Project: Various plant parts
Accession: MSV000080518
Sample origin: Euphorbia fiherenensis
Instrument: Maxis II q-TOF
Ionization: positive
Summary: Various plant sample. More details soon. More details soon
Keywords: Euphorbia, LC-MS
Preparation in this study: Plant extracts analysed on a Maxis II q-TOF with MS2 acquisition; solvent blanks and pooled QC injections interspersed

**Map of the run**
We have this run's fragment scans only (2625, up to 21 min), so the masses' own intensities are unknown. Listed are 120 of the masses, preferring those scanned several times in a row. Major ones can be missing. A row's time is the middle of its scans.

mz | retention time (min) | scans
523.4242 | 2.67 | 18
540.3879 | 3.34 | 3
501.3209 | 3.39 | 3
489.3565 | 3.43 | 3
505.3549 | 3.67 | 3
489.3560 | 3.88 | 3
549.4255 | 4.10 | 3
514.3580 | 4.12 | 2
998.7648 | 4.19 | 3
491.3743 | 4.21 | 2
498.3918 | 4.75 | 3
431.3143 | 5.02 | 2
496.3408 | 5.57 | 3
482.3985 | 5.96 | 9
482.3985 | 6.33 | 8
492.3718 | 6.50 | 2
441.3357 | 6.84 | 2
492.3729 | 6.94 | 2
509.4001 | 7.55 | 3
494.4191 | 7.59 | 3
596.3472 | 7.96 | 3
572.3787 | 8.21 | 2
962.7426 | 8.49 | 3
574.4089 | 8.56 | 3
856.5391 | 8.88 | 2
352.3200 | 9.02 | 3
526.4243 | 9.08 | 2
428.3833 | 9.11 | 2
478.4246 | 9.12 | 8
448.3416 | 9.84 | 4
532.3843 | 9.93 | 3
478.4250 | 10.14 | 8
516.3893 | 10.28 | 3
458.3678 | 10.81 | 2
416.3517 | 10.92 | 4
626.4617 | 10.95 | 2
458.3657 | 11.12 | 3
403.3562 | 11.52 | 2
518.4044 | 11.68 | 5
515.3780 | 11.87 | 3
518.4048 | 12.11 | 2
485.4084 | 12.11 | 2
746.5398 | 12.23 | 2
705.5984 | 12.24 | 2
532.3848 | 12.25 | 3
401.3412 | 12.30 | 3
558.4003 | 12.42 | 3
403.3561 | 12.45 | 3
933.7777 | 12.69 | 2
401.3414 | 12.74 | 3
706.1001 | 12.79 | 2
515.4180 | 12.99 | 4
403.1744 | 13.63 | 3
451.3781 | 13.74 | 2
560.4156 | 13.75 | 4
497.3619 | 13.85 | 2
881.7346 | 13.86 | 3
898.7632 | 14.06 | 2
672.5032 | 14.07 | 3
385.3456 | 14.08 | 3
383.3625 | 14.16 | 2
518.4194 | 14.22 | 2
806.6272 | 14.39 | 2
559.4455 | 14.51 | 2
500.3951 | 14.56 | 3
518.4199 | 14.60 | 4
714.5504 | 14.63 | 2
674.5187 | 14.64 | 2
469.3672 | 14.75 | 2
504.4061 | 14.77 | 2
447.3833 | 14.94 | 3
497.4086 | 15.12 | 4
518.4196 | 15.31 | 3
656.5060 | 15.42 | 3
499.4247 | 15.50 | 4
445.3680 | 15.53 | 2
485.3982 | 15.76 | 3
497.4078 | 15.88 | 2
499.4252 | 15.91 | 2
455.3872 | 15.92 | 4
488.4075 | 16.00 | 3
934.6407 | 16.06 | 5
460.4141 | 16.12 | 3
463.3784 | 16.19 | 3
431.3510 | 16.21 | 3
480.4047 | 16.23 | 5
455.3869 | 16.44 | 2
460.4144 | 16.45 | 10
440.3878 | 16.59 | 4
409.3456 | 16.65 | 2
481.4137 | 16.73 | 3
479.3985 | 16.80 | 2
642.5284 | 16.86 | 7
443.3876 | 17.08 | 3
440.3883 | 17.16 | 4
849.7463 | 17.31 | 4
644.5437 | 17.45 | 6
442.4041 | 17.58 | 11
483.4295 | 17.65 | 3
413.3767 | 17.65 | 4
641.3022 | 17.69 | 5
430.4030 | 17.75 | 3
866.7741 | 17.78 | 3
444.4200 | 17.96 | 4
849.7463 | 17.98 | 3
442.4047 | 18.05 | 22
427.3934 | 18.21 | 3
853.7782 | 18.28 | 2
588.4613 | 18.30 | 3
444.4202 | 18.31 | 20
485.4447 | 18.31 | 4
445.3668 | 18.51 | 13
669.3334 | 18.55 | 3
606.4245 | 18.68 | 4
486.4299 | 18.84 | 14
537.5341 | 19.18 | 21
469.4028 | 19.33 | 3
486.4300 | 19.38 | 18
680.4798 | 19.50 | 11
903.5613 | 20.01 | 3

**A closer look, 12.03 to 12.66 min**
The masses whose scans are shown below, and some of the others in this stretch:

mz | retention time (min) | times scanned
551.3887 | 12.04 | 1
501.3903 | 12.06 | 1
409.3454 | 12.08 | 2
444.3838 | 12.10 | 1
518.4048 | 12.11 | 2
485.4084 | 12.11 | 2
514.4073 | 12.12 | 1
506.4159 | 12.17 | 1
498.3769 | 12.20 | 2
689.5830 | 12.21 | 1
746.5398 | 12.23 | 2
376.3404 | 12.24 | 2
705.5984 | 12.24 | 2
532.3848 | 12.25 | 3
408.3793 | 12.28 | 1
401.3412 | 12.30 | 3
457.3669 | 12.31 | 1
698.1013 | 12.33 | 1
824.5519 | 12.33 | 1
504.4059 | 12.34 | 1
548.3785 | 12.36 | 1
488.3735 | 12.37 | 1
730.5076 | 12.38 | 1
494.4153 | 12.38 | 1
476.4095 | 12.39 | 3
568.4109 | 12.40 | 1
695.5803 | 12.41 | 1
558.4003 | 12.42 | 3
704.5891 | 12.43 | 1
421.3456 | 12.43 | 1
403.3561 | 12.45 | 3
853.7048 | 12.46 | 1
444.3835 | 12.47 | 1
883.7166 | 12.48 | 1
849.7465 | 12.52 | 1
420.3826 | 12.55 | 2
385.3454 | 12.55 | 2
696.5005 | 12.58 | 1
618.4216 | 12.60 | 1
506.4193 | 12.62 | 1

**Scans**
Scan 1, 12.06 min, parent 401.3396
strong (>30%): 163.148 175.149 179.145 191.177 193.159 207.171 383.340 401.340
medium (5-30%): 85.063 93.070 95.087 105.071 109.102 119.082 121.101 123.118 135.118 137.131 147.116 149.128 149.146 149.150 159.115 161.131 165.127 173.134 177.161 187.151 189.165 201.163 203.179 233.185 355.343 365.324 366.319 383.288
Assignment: Ion C27H45O2+, likely [M+H]+ of C27H44O2; structure open.
Peaks: 401.340 C27H45O2+ (precursor); 201.163 C15H21+; 193.159 C13H21O+; 179.145 C12H19O+; 175.149 C13H19+; 173.134 C13H17+; 165.127 C11H17O+; 159.115 C12H15+; 147.116 C11H15+; 137.131 C10H17+; 109.102 C8H13+; 105.071 C8H9+; 93.070 C7H9+; 85.063 C5H9O+
Possible structures for C27H44O2 [M+H]+ (probability): CC1(C)C(O)CCC2(C)C1CCC1(C)C2CCC2C1(C)CCC1(C)CCC3OC321: 10%; CC12CCC(=O)C1C1CCC3C4(C)CCC(O)C(C)(C)C4CCC3(C)C1(C)CC2: 9%; something else: 81%

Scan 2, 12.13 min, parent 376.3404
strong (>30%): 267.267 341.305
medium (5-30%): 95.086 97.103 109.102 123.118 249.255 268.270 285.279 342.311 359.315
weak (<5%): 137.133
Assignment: Ion C21H46NO4+, likely [M+NH4]+ of C21H42O4; structure open. Class: Glycerolipids.
Peaks: 359.315 C21H43O4+; 341.305 C21H41O3+; 285.279 C18H37O2+; 267.267 C18H35O+; 249.255 C18H33+; 137.133 C10H17+; 109.102 C8H13+; 97.103 C7H13+; 95.086 C7H11+

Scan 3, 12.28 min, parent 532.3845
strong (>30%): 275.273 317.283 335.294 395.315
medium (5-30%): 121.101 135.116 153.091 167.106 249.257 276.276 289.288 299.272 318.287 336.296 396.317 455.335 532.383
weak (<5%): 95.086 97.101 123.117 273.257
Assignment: Ion C28H54NO8+, likely [M+NH4]+ of C28H50O8; structure open.
Peaks: 532.383 C28H54NO8+ (precursor); 455.335 C26H47O6+; 395.315 C24H43O4+; 335.294 C22H39O2+; 289.288 C21H37+; 275.273 C20H35+; 273.257 C20H33+; 249.257 C18H33+; 167.106 C10H15O2+; 153.091 C9H13O2+; 97.101 C7H13+; 95.086 C7H11+

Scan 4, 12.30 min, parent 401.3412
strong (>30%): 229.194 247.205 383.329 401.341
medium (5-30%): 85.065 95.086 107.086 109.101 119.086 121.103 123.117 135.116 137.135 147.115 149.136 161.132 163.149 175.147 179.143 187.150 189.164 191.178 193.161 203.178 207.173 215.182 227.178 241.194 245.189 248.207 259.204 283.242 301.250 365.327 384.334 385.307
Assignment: Ion formula C27H45O2+; adduct and structure open.
Peaks: 401.341 C27H45O2+ (precursor); 385.307 C26H41O2+; 383.329 C27H43O+; 301.250 C21H33O+; 283.242 C21H31+; 259.204 C18H27O+; 247.205 C17H27O+; 245.189 C17H25O+; 241.194 C18H25+; 229.194 C17H25+; 227.178 C17H23+; 207.173 C14H23O+; 179.143 C12H19O+; 175.147 C13H19+; 147.115 C11H15+; 119.086 C9H11+; 109.101 C8H13+; 107.086 C8H11+; 95.086 C7H11+; 85.065 C5H9O+

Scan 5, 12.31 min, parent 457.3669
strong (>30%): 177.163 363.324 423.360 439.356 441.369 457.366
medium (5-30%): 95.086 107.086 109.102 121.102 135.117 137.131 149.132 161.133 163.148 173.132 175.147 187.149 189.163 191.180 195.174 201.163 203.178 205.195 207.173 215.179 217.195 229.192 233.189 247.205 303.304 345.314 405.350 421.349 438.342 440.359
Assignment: Ion formula C30H49O3+; adduct and structure open.
Peaks: 457.366 C30H49O3+ (precursor); 439.356 C30H47O2+; 421.349 C30H45O+; 363.324 C24H43O2+; 345.314 C24H41O+; 303.304 C22H39+; 247.205 C17H27O+; 233.189 C16H25O+; 229.192 C17H25+; 217.195 C16H25+; 215.179 C16H23+; 207.173 C14H23O+; 205.195 C15H25+; 201.163 C15H21+; 195.174 C13H23O+; 187.149 C14H19+; 175.147 C13H19+; 173.132 C13H17+; 137.131 C10H17+; 109.102 C8H13+; 107.086 C8H11+; 95.086 C7H11+

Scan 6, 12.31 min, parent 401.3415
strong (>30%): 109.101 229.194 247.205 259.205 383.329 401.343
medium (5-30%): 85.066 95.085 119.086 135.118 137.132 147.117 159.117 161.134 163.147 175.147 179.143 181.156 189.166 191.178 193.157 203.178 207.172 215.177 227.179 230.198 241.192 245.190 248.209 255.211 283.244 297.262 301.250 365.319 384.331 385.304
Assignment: Ion formula C27H45O2+; adduct and structure open.
Peaks: 401.343 C27H45O2+ (precursor); 383.329 C27H43O+; 365.319 C27H41+; 301.250 C21H33O+; 283.244 C21H31+; 259.205 C18H27O+; 255.211 C19H27+; 247.205 C17H27O+; 245.190 C17H25O+; 229.194 C17H25+; 227.179 C17H23+; 215.177 C16H23+; 207.172 C14H23O+; 193.157 C13H21O+; 181.156 C12H21O+; 179.143 C12H19O+; 175.147 C13H19+; 159.117 C12H15+; 147.117 C11H15+; 137.132 C10H17+; 119.086 C9H11+; 109.101 C8H13+; 95.085 C7H11+; 85.066 C5H9O+

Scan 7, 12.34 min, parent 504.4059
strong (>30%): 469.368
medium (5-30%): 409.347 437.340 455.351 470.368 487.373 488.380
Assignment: Ion C31H54NO4+, likely [M+NH4]+ of C31H50O4; structure open.
Peaks: 487.373 C31H51O4+; 469.368 C31H49O3+; 455.351 C30H47O3+; 437.340 C30H45O2+; 409.347 C29H45O+

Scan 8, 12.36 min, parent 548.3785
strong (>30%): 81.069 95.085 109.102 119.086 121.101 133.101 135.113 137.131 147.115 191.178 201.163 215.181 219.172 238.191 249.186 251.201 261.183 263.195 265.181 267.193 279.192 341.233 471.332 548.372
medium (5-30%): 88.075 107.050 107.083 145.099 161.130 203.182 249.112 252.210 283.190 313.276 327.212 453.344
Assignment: By mass alone: 109.102 C8H13+, 88.075 C4H10NO+.

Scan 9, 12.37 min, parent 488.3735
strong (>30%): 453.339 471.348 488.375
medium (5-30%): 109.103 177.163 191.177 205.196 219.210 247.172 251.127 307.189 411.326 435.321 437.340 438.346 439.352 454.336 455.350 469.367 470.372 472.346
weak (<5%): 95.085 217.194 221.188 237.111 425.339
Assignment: Ion C30H50NO4+, likely [M+NH4]+ of C30H46O4; structure open.
Peaks: 488.375 C30H50NO4+ (precursor); 472.346 C29H46NO4+; 471.348 C30H47O4+; 454.336 C29H44NO3+; 453.339 C30H45O3+; 435.321 C30H43O2+; 425.339 C29H45O2+; 411.326 C28H43O2+; 307.189 C18H27O4+; 251.127 C14H19O4+; 237.111 C13H17O4+; 221.188 C15H25O+; 219.210 C16H27+; 217.194 C16H25+; 205.196 C15H25+; 95.085 C7H11+

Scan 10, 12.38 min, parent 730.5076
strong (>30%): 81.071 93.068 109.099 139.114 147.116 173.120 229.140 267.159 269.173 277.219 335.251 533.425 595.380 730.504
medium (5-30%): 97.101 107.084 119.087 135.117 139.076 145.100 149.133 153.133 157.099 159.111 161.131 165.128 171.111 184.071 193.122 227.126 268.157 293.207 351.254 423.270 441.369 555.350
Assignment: Ion formula C39H72NO11+; adduct and structure open.
Peaks: 730.504 C39H72NO11+ (precursor); 555.350 C30H51O9+; 533.425 C33H57O5+; 423.270 C24H39O6+; 351.254 C21H35O4+; 293.207 C18H29O3+; 277.219 C18H29O2+; 269.173 C15H25O4+; 267.159 C15H23O4+; 227.126 C12H19O4+; 193.122 C12H17O2+; 165.128 C11H17O+; 147.116 C11H15+; 145.100 C11H13+; 139.076 C8H11O2+; 119.087 C9H11+; 109.099 C8H13+; 107.084 C8H11+; 97.101 C7H13+; 93.068 C7H9+; 81.071 C6H9+

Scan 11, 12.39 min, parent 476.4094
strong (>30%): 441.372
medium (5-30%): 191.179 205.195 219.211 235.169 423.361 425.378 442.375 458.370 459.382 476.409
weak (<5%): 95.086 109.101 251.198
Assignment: Ion formula C30H54NO3+; adduct and structure open.
Peaks: 476.409 C30H54NO3+ (precursor); 459.382 C30H51O3+; 441.372 C30H49O2+; 423.361 C30H47O+; 251.198 C16H27O2+; 235.169 C15H23O2+; 219.211 C16H27+; 205.195 C15H25+; 109.101 C8H13+; 95.086 C7H11+

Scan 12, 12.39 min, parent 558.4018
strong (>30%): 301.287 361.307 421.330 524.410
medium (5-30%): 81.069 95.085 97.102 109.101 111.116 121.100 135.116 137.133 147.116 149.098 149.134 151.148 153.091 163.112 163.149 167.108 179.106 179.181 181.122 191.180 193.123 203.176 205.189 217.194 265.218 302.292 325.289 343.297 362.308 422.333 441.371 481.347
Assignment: Ion C30H56NO8+, likely [M+NH4]+ of C30H52O8; structure open.
Peaks: 481.347 C28H49O6+; 421.330 C26H45O4+; 361.307 C24H41O2+; 301.287 C22H37+; 265.218 C17H29O2+; 217.194 C16H25+; 193.123 C12H17O2+; 181.122 C11H17O2+; 179.181 C13H23+; 179.106 C11H15O2+; 167.108 C10H15O2+; 163.112 C11H15O+; 153.091 C9H13O2+; 151.148 C11H19+; 147.116 C11H15+; 137.133 C10H17+; 111.116 C8H15+; 109.101 C8H13+; 97.102 C7H13+; 95.085 C7H11+; 81.069 C6H9+

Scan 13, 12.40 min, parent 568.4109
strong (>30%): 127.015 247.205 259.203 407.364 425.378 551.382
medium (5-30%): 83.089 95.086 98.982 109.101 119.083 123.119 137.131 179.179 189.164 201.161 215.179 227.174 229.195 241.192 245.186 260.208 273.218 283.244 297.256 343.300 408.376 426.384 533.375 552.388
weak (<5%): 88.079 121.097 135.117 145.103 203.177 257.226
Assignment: Neutral losses: NH3 to 551.382. Candidate ion formulas, none certain: C34H54N3O4+ 0.60. If C34H54N3O4+: peaks explained: 551.382 C34H51N2O4+, 533.375 C34H49N2O3+, 343.300 C24H39O+, 283.244 C21H31+, 257.226 C19H29+, 247.205 C17H27O+, 245.186 C12H25N2O3+, 229.195 C17H25+, 227.174 C12H23N2O2+, 215.179 C16H23+, 179.179 C13H23+, 137.131 C10H17+, 127.015 C4H3N2O3+, 119.083 C4H11N2O2+, 109.101 C8H13+, 95.086 C7H11+.

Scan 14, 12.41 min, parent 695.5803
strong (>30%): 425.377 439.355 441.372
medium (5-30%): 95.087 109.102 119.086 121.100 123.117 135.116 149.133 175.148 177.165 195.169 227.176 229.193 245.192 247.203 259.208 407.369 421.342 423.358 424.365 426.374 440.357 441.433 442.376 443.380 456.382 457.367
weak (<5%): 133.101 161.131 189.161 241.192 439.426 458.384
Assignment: By mass alone: 109.102 C8H13+, 95.087 C7H11+.

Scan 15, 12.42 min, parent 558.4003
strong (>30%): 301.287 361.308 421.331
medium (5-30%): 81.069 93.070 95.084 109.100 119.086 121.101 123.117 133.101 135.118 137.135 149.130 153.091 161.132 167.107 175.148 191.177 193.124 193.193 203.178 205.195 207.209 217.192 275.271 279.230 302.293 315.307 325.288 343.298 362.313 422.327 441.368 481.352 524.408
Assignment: Ion C30H56NO8+, likely [M+NH4]+ of C30H52O8; structure open.
Peaks: 481.352 C28H49O6+; 422.327 C25H44NO4+; 421.331 C26H45O4+; 361.308 C24H41O2+; 315.307 C23H39+; 301.287 C22H37+; 279.230 C18H31O2+; 275.271 C20H35+; 207.209 C15H27+; 205.195 C15H25+; 193.193 C14H25+; 193.124 C12H17O2+; 175.148 C13H19+; 167.107 C10H15O2+; 153.091 C9H13O2+; 133.101 C10H13+; 119.086 C9H11+; 109.100 C8H13+; 95.084 C7H11+; 93.070 C7H9+; 81.069 C6H9+

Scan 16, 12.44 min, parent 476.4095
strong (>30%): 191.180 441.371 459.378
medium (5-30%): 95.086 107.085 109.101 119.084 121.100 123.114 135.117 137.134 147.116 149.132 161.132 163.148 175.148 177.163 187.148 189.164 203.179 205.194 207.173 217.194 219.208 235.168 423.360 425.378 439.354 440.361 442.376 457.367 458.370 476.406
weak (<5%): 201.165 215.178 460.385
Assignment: Ion C30H54NO3+, likely [M+NH4]+ of C30H50O3; structure open.
Peaks: 476.406 C30H54NO3+ (precursor); 459.378 C30H51O3+; 441.371 C30H49O2+; 423.360 C30H47O+; 235.168 C15H23O2+; 219.208 C16H27+; 217.194 C16H25+; 215.178 C16H23+; 207.173 C14H23O+; 205.194 C15H25+; 201.165 C15H21+; 187.148 C14H19+; 175.148 C13H19+; 147.116 C11H15+; 137.134 C10H17+; 119.084 C9H11+; 109.101 C8H13+; 107.085 C8H11+; 95.086 C7H11+

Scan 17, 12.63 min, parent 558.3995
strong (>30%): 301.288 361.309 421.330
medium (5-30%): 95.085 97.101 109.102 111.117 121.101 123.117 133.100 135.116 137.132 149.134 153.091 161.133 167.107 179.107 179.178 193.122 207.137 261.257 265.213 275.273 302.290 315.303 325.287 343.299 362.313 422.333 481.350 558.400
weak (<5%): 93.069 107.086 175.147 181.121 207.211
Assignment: Ion C30H56NO8+, likely [M+NH4]+ of C30H52O8; structure open.
Peaks: 558.400 C30H56NO8+ (precursor); 481.350 C28H49O6+; 421.330 C26H45O4+; 361.309 C24H41O2+; 315.303 C23H39+; 301.288 C22H37+; 275.273 C20H35+; 265.213 C17H29O2+; 261.257 C19H33+; 207.211 C15H27+; 207.137 C13H19O2+; 193.122 C12H17O2+; 181.121 C11H17O2+; 179.178 C13H23+; 179.107 C11H15O2+; 175.147 C13H19+; 167.107 C10H15O2+; 153.091 C9H13O2+; 137.132 C10H17+; 133.100 C10H13+; 111.117 C8H15+; 109.102 C8H13+; 107.086 C8H11+; 97.101 C7H13+; 95.085 C7H11+; 93.069 C7H9+

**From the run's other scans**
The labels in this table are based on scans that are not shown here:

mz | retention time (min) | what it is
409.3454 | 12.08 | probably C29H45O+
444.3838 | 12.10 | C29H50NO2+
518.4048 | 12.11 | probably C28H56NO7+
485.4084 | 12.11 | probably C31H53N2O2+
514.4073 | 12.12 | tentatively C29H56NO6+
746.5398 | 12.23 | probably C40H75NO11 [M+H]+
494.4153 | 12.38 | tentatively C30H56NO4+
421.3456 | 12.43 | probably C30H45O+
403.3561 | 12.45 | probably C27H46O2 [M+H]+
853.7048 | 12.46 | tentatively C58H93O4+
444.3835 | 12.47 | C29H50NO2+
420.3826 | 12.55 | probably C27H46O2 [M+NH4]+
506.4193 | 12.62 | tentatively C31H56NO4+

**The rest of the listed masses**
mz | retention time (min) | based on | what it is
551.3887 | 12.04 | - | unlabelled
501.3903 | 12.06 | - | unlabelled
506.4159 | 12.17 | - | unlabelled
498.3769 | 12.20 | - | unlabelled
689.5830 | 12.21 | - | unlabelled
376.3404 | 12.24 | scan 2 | probably C21H42O4 [M+NH4]+
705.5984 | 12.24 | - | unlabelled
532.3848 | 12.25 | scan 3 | probably C28H50O8 [M+NH4]+
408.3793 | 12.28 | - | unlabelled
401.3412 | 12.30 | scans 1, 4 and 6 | probably C27H44O2 [M+H]+
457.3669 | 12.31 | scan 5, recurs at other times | C30H49O3+ (perhaps background, or a peak's tail)
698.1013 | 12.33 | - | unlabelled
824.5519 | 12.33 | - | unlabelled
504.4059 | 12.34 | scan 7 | probably C31H50O4 [M+NH4]+
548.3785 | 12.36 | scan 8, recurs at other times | unlabelled (perhaps background, or a peak's tail)
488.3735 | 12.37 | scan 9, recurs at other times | probably C30H46O4 [M+NH4]+ (perhaps background, or a peak's tail)
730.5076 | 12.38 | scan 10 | C39H72NO11+
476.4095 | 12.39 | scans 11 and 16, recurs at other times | probably C30H50O3 [M+NH4]+ (perhaps background, or a peak's tail)
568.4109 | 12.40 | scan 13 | unlabelled
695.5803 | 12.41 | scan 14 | unlabelled
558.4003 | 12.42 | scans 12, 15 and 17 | probably C30H52O8 [M+NH4]+
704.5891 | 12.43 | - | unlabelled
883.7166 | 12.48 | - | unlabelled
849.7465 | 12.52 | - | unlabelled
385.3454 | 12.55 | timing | probably [M+H-H2O]+ of the molecule that gives 420.3826 (C27H46O2)
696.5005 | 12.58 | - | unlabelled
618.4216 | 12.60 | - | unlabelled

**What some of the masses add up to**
- At 12.55 min, 2 masses probably come from one molecule, C27H46O2: 420.3826 [M+NH4]+ and 385.3454 [M+H-H2O]+.